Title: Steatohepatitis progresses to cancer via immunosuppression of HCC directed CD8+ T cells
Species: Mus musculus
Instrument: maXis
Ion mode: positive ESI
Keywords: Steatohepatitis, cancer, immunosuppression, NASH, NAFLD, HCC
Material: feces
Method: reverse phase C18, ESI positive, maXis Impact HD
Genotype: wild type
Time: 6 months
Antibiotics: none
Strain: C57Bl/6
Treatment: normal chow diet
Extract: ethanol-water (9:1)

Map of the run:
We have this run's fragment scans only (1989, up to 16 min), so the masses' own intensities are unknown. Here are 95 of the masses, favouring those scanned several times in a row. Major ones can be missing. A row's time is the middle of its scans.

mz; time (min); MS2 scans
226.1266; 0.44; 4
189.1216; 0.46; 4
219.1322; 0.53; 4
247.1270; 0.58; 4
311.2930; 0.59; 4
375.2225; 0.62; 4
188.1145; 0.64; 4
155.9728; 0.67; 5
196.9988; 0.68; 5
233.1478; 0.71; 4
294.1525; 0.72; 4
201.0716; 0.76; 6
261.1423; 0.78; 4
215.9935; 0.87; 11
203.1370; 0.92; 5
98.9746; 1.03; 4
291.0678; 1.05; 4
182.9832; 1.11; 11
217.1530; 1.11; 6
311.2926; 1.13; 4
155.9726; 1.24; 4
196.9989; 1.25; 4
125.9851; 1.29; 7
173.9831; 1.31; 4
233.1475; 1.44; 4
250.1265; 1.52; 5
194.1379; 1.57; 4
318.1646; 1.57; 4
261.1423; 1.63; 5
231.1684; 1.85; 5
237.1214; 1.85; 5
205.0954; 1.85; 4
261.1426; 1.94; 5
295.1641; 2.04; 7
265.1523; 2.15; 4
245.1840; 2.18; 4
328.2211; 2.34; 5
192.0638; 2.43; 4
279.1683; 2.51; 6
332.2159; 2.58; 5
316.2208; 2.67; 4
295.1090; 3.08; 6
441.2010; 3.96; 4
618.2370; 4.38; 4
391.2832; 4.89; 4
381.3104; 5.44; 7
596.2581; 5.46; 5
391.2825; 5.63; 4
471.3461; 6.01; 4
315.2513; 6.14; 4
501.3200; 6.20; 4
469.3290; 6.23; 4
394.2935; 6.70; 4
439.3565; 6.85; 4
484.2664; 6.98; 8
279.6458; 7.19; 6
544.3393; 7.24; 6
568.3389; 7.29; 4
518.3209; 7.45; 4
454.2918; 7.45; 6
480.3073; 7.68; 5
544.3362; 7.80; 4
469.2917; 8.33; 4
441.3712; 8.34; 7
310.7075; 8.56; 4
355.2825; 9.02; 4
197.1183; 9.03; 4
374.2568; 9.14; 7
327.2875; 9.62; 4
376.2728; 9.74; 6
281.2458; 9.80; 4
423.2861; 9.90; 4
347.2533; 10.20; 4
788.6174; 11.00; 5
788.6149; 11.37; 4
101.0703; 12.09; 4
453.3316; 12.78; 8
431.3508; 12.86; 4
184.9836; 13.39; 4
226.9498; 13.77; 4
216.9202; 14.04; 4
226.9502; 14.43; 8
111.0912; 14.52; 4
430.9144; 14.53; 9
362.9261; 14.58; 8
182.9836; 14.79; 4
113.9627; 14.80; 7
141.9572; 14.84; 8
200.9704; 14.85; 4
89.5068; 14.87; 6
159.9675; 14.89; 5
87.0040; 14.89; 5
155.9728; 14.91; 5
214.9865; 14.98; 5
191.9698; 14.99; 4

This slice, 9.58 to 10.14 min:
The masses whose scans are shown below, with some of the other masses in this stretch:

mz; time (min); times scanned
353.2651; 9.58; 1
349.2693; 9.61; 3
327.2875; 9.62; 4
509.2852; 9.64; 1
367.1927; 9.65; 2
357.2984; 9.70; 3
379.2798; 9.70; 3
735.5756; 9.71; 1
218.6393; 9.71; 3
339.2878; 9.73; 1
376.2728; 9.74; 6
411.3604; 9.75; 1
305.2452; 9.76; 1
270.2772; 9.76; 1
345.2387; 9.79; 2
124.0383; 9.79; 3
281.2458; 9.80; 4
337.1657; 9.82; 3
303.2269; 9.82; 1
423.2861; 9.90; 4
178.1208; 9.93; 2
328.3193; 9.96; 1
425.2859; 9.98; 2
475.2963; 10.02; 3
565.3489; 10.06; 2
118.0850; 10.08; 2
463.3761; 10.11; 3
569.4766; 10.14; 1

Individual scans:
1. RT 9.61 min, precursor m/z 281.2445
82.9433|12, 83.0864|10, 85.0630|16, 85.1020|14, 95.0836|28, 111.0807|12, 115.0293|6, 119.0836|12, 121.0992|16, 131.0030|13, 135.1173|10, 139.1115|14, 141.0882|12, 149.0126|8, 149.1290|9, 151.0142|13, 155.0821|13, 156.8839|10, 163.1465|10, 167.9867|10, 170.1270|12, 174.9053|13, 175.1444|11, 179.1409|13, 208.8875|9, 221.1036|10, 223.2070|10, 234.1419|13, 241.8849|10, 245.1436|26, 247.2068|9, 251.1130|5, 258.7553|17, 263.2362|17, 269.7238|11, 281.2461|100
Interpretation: Ion formula probably C18H33O2+.

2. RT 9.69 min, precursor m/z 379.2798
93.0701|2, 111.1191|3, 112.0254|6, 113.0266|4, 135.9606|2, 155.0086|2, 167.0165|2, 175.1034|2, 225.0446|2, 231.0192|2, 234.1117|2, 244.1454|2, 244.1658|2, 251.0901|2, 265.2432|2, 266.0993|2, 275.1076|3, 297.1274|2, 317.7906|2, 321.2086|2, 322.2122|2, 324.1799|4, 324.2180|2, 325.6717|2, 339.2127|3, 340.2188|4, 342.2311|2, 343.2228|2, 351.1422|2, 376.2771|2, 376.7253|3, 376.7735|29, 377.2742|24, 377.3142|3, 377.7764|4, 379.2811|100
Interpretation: Ion formula probably C21H40NaO4+. A better scan would help confirm this.

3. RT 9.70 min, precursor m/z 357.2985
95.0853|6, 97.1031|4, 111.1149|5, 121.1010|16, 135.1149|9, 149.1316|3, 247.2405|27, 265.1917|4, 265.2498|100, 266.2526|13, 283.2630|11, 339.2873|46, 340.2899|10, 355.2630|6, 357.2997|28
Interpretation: [M+H]+ of C21H40O4. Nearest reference: MG 18:1; the fit is partial.
Assigned peaks: m/z 121.1010 C9H13+; m/z 135.1149 C10H15+; m/z 149.1316 C11H17+; m/z 247.2405 C18H31+; m/z 265.2498 C18H33O+ (C3H8O3 lost); m/z 283.2630 C18H35O2+ (C3H6O2 lost); m/z 339.2873 C21H39O3+ (H2O lost); m/z 357.2997 precursor

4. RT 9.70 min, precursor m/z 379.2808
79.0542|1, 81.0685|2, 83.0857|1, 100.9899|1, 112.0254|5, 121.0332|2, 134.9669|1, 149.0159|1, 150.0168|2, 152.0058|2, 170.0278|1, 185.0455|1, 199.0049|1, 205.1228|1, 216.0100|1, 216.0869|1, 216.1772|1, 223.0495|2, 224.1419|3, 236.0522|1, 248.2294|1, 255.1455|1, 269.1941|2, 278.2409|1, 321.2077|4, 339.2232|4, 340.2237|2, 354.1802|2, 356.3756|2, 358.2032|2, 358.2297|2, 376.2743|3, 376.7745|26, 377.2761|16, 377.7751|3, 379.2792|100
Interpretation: Appears at about the same time as scan 3, and the two masses fit one molecule, C21H40O4, as [M+H]+ there and [M+Na]+ here. So this ion is probably C21H40NaO4+.

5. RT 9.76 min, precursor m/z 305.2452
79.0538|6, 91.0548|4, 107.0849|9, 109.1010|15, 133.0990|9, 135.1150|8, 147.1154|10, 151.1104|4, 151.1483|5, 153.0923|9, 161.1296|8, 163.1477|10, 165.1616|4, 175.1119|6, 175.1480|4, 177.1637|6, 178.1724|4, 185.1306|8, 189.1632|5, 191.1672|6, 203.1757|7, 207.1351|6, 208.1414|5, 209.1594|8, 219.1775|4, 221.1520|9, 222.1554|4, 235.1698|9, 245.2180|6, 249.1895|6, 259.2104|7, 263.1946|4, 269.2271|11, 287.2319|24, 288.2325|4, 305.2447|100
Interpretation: Composition C20H33O2+; not identified further. (p = 1.00).
Assigned peaks: m/z 79.0538 C6H7+; m/z 91.0548 C7H7+; m/z 107.0849 C8H11+; m/z 109.1010 C8H13+; m/z 133.0990 C10H13+; m/z 135.1150 C10H15+; m/z 147.1154 C11H15+; m/z 151.1104 C10H15O+; m/z 151.1483 C11H19+; m/z 161.1296 C12H17+; m/z 163.1477 C12H19+; m/z 165.1616 C12H21+; m/z 175.1119 C12H15O+; m/z 175.1480 C13H19+; m/z 177.1637 C13H21+; m/z 189.1632 C14H21+; m/z 203.1757 C15H23+; m/z 207.1351 C13H19O2+ (C7H14 lost); m/z 221.1520 C14H21O2+ (C6H12 lost); m/z 235.1698 C15H23O2+ (C5H10 lost); m/z 269.2271 C20H29+ (2 H2O lost); m/z 287.2319 C20H31O+ (H2O lost); m/z 305.2447 precursor

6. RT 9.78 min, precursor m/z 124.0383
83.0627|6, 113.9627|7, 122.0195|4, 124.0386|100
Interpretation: Ion formula probably C6H6NO2+.

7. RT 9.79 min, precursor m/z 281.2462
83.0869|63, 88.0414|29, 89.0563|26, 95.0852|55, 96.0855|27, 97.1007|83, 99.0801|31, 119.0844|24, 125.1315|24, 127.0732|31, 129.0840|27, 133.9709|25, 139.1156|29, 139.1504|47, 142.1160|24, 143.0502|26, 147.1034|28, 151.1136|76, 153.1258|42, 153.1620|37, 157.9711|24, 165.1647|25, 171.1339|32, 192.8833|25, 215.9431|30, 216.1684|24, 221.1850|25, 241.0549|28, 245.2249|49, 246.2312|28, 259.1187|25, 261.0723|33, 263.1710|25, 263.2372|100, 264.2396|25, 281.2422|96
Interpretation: Composition C18H33O2+; not identified further.

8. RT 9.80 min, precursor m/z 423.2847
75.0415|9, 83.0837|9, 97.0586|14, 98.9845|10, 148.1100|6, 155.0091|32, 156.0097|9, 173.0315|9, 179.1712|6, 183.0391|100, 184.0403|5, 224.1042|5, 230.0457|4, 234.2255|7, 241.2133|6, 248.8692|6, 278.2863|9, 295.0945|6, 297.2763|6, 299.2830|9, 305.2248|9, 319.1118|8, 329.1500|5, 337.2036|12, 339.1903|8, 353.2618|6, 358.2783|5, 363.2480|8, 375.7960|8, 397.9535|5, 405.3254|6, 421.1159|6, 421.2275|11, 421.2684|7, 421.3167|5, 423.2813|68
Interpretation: C21H44O6P+; most likely C21H43O6P as [M+H]+. No structure assigned. A better scan would help confirm this. (p = 0.72).
Assigned peaks: m/z 83.0837 C6H11+; m/z 98.9845 H4O4P+; m/z 155.0091 C3H8O5P+; m/z 183.0391 C5H12O5P+; m/z 241.2133 C15H29O2+; m/z 297.2763 C19H37O2+; m/z 305.2248 C16H34O3P+; m/z 339.1903 C15H32O6P+ (C6H12 lost); m/z 423.2813 precursor

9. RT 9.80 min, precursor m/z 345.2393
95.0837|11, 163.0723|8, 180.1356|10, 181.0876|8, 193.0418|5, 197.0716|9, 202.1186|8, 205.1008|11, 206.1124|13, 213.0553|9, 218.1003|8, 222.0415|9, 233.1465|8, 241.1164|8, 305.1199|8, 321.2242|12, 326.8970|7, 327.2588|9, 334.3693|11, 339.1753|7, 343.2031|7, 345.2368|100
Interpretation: Ion formula probably C22H33O3+. A better scan would help confirm this.

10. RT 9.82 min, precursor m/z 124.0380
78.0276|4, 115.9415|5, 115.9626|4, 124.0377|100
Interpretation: Composition C6H6NO2+; not identified further. A better scan would help confirm this.

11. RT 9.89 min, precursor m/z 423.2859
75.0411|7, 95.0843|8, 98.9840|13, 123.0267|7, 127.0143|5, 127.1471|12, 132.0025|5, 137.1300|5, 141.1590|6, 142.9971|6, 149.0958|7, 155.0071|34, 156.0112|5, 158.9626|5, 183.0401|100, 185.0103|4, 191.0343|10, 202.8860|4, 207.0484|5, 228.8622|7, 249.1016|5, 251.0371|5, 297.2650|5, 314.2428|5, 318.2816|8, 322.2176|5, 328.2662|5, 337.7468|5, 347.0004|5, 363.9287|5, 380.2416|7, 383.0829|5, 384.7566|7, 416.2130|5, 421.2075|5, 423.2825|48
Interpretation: Ion formula probably C21H44O6P+. A better scan would help confirm this. (p = 0.74).
Assigned peaks: m/z 95.0843 C7H11+; m/z 98.9840 H4O4P+; m/z 127.0143 C2H8O4P+; m/z 127.1471 C9H19+; m/z 137.1300 C10H17+; m/z 149.0958 C10H13O+; m/z 183.0401 C5H12O5P+; m/z 423.2825 precursor

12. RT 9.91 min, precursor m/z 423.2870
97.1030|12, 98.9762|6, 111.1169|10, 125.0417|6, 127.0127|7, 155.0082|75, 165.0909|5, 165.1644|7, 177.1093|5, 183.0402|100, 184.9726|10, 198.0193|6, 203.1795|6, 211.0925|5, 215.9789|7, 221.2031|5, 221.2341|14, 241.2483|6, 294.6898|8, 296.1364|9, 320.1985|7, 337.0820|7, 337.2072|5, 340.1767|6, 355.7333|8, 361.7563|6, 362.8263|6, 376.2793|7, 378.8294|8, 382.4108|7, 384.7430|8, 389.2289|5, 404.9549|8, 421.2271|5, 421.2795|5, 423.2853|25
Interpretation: Ion formula probably C21H44O6P+. A better scan would help confirm this. (p = 0.75).
Assigned peaks: m/z 111.1169 C8H15+; m/z 127.0127 C2H8O4P+; m/z 155.0082 C3H8O5P+; m/z 165.0909 C10H13O2+; m/z 165.1644 C12H21+; m/z 183.0402 C5H12O5P+; m/z 203.1795 C15H23+; m/z 241.2483 C16H33O+

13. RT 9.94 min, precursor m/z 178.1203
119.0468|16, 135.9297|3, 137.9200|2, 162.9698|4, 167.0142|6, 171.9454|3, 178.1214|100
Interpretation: Composition C11H16NO+; not identified further. A better scan would help confirm this.

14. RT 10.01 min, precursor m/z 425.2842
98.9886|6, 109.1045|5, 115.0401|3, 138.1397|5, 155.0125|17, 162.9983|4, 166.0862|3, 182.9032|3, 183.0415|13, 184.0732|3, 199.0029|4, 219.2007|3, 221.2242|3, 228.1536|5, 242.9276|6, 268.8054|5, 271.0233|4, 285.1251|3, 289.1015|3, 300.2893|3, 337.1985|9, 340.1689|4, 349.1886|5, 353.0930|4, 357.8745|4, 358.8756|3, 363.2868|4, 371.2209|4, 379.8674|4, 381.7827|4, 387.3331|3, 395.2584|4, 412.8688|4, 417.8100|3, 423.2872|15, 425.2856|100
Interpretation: Ion formula probably C24H41O6+. A better scan would help confirm this.

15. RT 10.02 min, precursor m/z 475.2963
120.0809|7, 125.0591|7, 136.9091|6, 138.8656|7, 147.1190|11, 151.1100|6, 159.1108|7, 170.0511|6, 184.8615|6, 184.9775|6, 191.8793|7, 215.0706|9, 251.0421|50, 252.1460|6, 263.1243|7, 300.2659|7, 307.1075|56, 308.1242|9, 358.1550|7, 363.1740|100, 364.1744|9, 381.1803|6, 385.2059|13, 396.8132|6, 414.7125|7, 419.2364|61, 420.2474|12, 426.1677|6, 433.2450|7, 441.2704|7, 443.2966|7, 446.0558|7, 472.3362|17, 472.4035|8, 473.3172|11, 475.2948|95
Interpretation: Composition C28H44O4P+; not identified further. A better scan would help confirm this.

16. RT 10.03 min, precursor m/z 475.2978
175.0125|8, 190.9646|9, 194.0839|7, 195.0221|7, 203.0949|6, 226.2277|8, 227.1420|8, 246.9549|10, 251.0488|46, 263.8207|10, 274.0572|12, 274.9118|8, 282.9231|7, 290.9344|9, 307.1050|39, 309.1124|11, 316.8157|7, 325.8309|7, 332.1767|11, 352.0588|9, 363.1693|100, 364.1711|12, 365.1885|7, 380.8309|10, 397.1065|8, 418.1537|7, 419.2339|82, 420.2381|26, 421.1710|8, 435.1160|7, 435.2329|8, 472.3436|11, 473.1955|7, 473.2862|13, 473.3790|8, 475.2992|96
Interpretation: Tentatively bis(2,4-ditert-butylphenyl) hydrogen phosphate, CC(C)(C)c1ccc(OP(=O)(O)Oc2ccc(C(C)(C)C)cc2C(C)(C)C)c(C(C)(C)C)c1 (C28H43O4P, [M+H]+). A better scan would help confirm this. (p = 0.53).
Chance of each structure for C28H43O4P [M+H]+: 0.53 bis(2,4-ditert-butylphenyl) hydrogen phosphate, CC(C)(C)c1ccc(OP(=O)(O)Oc2ccc(C(C)(C)C)cc2C(C)(C)C)c(C(C)(C)C)c1; 0.47 none of these
Assigned peaks: m/z 175.0125 C6H8O4P+; m/z 227.1420 C16H19O+; m/z 307.1050 C16H20O4P+; m/z 363.1693 C20H28O4P+; m/z 365.1885 C20H30O4P+; m/z 419.2339 C24H36O4P+ (C4H8 lost)

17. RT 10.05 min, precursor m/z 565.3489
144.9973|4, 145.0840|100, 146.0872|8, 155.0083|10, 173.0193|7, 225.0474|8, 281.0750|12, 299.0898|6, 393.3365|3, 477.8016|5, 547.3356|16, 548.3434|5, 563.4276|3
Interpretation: C28H54O9P+; most likely C28H53O9P as [M+H]+. No structure assigned. (p = 0.93). Class: Glycerophospholipids.
Assigned peaks: m/z 145.0840 C7H13O3+; m/z 155.0083 C3H8O5P+; m/z 173.0193 C3H10O6P+; m/z 281.0750 C10H18O7P+; m/z 547.3356 C28H52O8P+ (H2O lost)

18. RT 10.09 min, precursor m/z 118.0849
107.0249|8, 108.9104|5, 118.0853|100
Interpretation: Ion formula probably C5H12NO2+. A better scan would help confirm this.

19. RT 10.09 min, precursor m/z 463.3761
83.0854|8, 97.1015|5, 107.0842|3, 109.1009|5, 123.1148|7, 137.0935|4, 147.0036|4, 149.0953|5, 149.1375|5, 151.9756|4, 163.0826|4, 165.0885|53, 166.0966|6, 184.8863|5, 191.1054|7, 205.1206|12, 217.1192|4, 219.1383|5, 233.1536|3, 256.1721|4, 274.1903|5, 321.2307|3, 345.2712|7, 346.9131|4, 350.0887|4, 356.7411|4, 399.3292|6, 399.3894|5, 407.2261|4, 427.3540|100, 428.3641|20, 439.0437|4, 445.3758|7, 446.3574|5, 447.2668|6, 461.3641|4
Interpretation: [M+H]+ of C29H50O4; a weak lead is Cc1c(C)c2c(c(C)c1O)CCC(C)(CCCC(C)CCCC(C)(O)CCCC(C)(C)O)O2 or something close to it. (p = 0.50). Class: Prenol lipids.
Chance of each structure for C29H50O4 [M+H]+: 0.37 Cc1c(C)c2c(c(C)c1O)CCC(C)(CCCC(C)CCCC(C)(O)CCCC(C)(C)O)O2; 0.10 CC1=C(C)C(=O)C(CCC(C)(O)CCCC(C)CCCC(C)CCCC(C)(C)O)=C(C)C1=O; 0.09 Cc1c(C)c2c(c(C)c1O)CCC(C)(CCCC(C)CC(O)CC(C)CCCC(C)(C)O)O2; 0.04 Cc1c(C)c2c(c(C)c1O)CC(O)C(C)(CCCC(C)CCCC(C)CCCC(C)CO)O2 (in silico); 0.40 none of these
Assigned peaks: m/z 83.0854 C6H11+; m/z 97.1015 C7H13+; m/z 109.1009 C8H13+; m/z 123.1148 C9H15+; m/z 149.0953 C10H13O+; m/z 165.0885 C10H13O2+; m/z 191.1054 C12H15O2+; m/z 205.1206 C13H17O2+; m/z 219.1383 C14H19O2+; m/z 427.3540 C29H47O2+ (2 H2O lost)

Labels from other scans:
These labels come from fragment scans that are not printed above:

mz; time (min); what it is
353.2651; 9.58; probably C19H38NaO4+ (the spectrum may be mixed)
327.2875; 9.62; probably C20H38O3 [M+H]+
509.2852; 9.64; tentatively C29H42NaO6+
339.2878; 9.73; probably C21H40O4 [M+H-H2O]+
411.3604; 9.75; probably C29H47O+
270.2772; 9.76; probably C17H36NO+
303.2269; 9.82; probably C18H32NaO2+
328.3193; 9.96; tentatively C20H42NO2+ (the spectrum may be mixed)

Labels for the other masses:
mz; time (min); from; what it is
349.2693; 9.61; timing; probably [M+Na]+ of the molecule that gives 327.2875 (C20H38O3)
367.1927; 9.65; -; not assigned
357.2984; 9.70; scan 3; tentatively MG 18:1 or an isomer, C21H40O4 [M+H]+
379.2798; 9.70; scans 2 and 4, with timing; probably [M+Na]+ of the molecule that gives 357.2984 (tentatively MG 18:1 or an isomer)
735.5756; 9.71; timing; probably [2M+Na]+ of the molecule that gives 357.2984 (tentatively MG 18:1 or an isomer)
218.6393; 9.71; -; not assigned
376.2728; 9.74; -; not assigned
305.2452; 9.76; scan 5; C20H33O2+
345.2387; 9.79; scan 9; tentatively C22H33O3+
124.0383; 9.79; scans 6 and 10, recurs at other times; tentatively C6H6NO2+ (perhaps background, or a peak's tail)
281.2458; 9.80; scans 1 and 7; tentatively C18H33O2+
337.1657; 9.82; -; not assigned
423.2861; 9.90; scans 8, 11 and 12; probably C21H43O6P [M+H]+
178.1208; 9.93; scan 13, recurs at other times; probably C11H16NO+ (perhaps background, or a peak's tail)
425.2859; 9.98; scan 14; tentatively C24H41O6+
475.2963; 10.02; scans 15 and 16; tentatively bis(2,4-ditert-butylphenyl) hydrogen phosphate, C28H43O4P [M+H]+, usually a lab contaminant
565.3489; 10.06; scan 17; probably C28H53O9P [M+H]+
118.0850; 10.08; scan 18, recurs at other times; tentatively C5H12NO2+ (perhaps background, or a peak's tail)
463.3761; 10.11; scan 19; tentatively Cc1c(C)c2c(c(C)c1O)CCC(C)(CCCC(C)CCCC(C)(O)CCCC(C)(C)O)O2 or an isomer, C29H50O4 [M+H]+
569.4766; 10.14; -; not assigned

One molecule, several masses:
- At 9.62 min, 2 masses probably come from one molecule, C20H38O3: 327.2875 [M+H]+ and 349.2693 [M+Na]+.
- At 9.70 min, 3 masses probably come from one molecule, tentatively MG 18:1 or an isomer (C21H40O4): 357.2984 [M+H]+, 379.2798 [M+Na]+ and 735.5756 [2M+Na]+.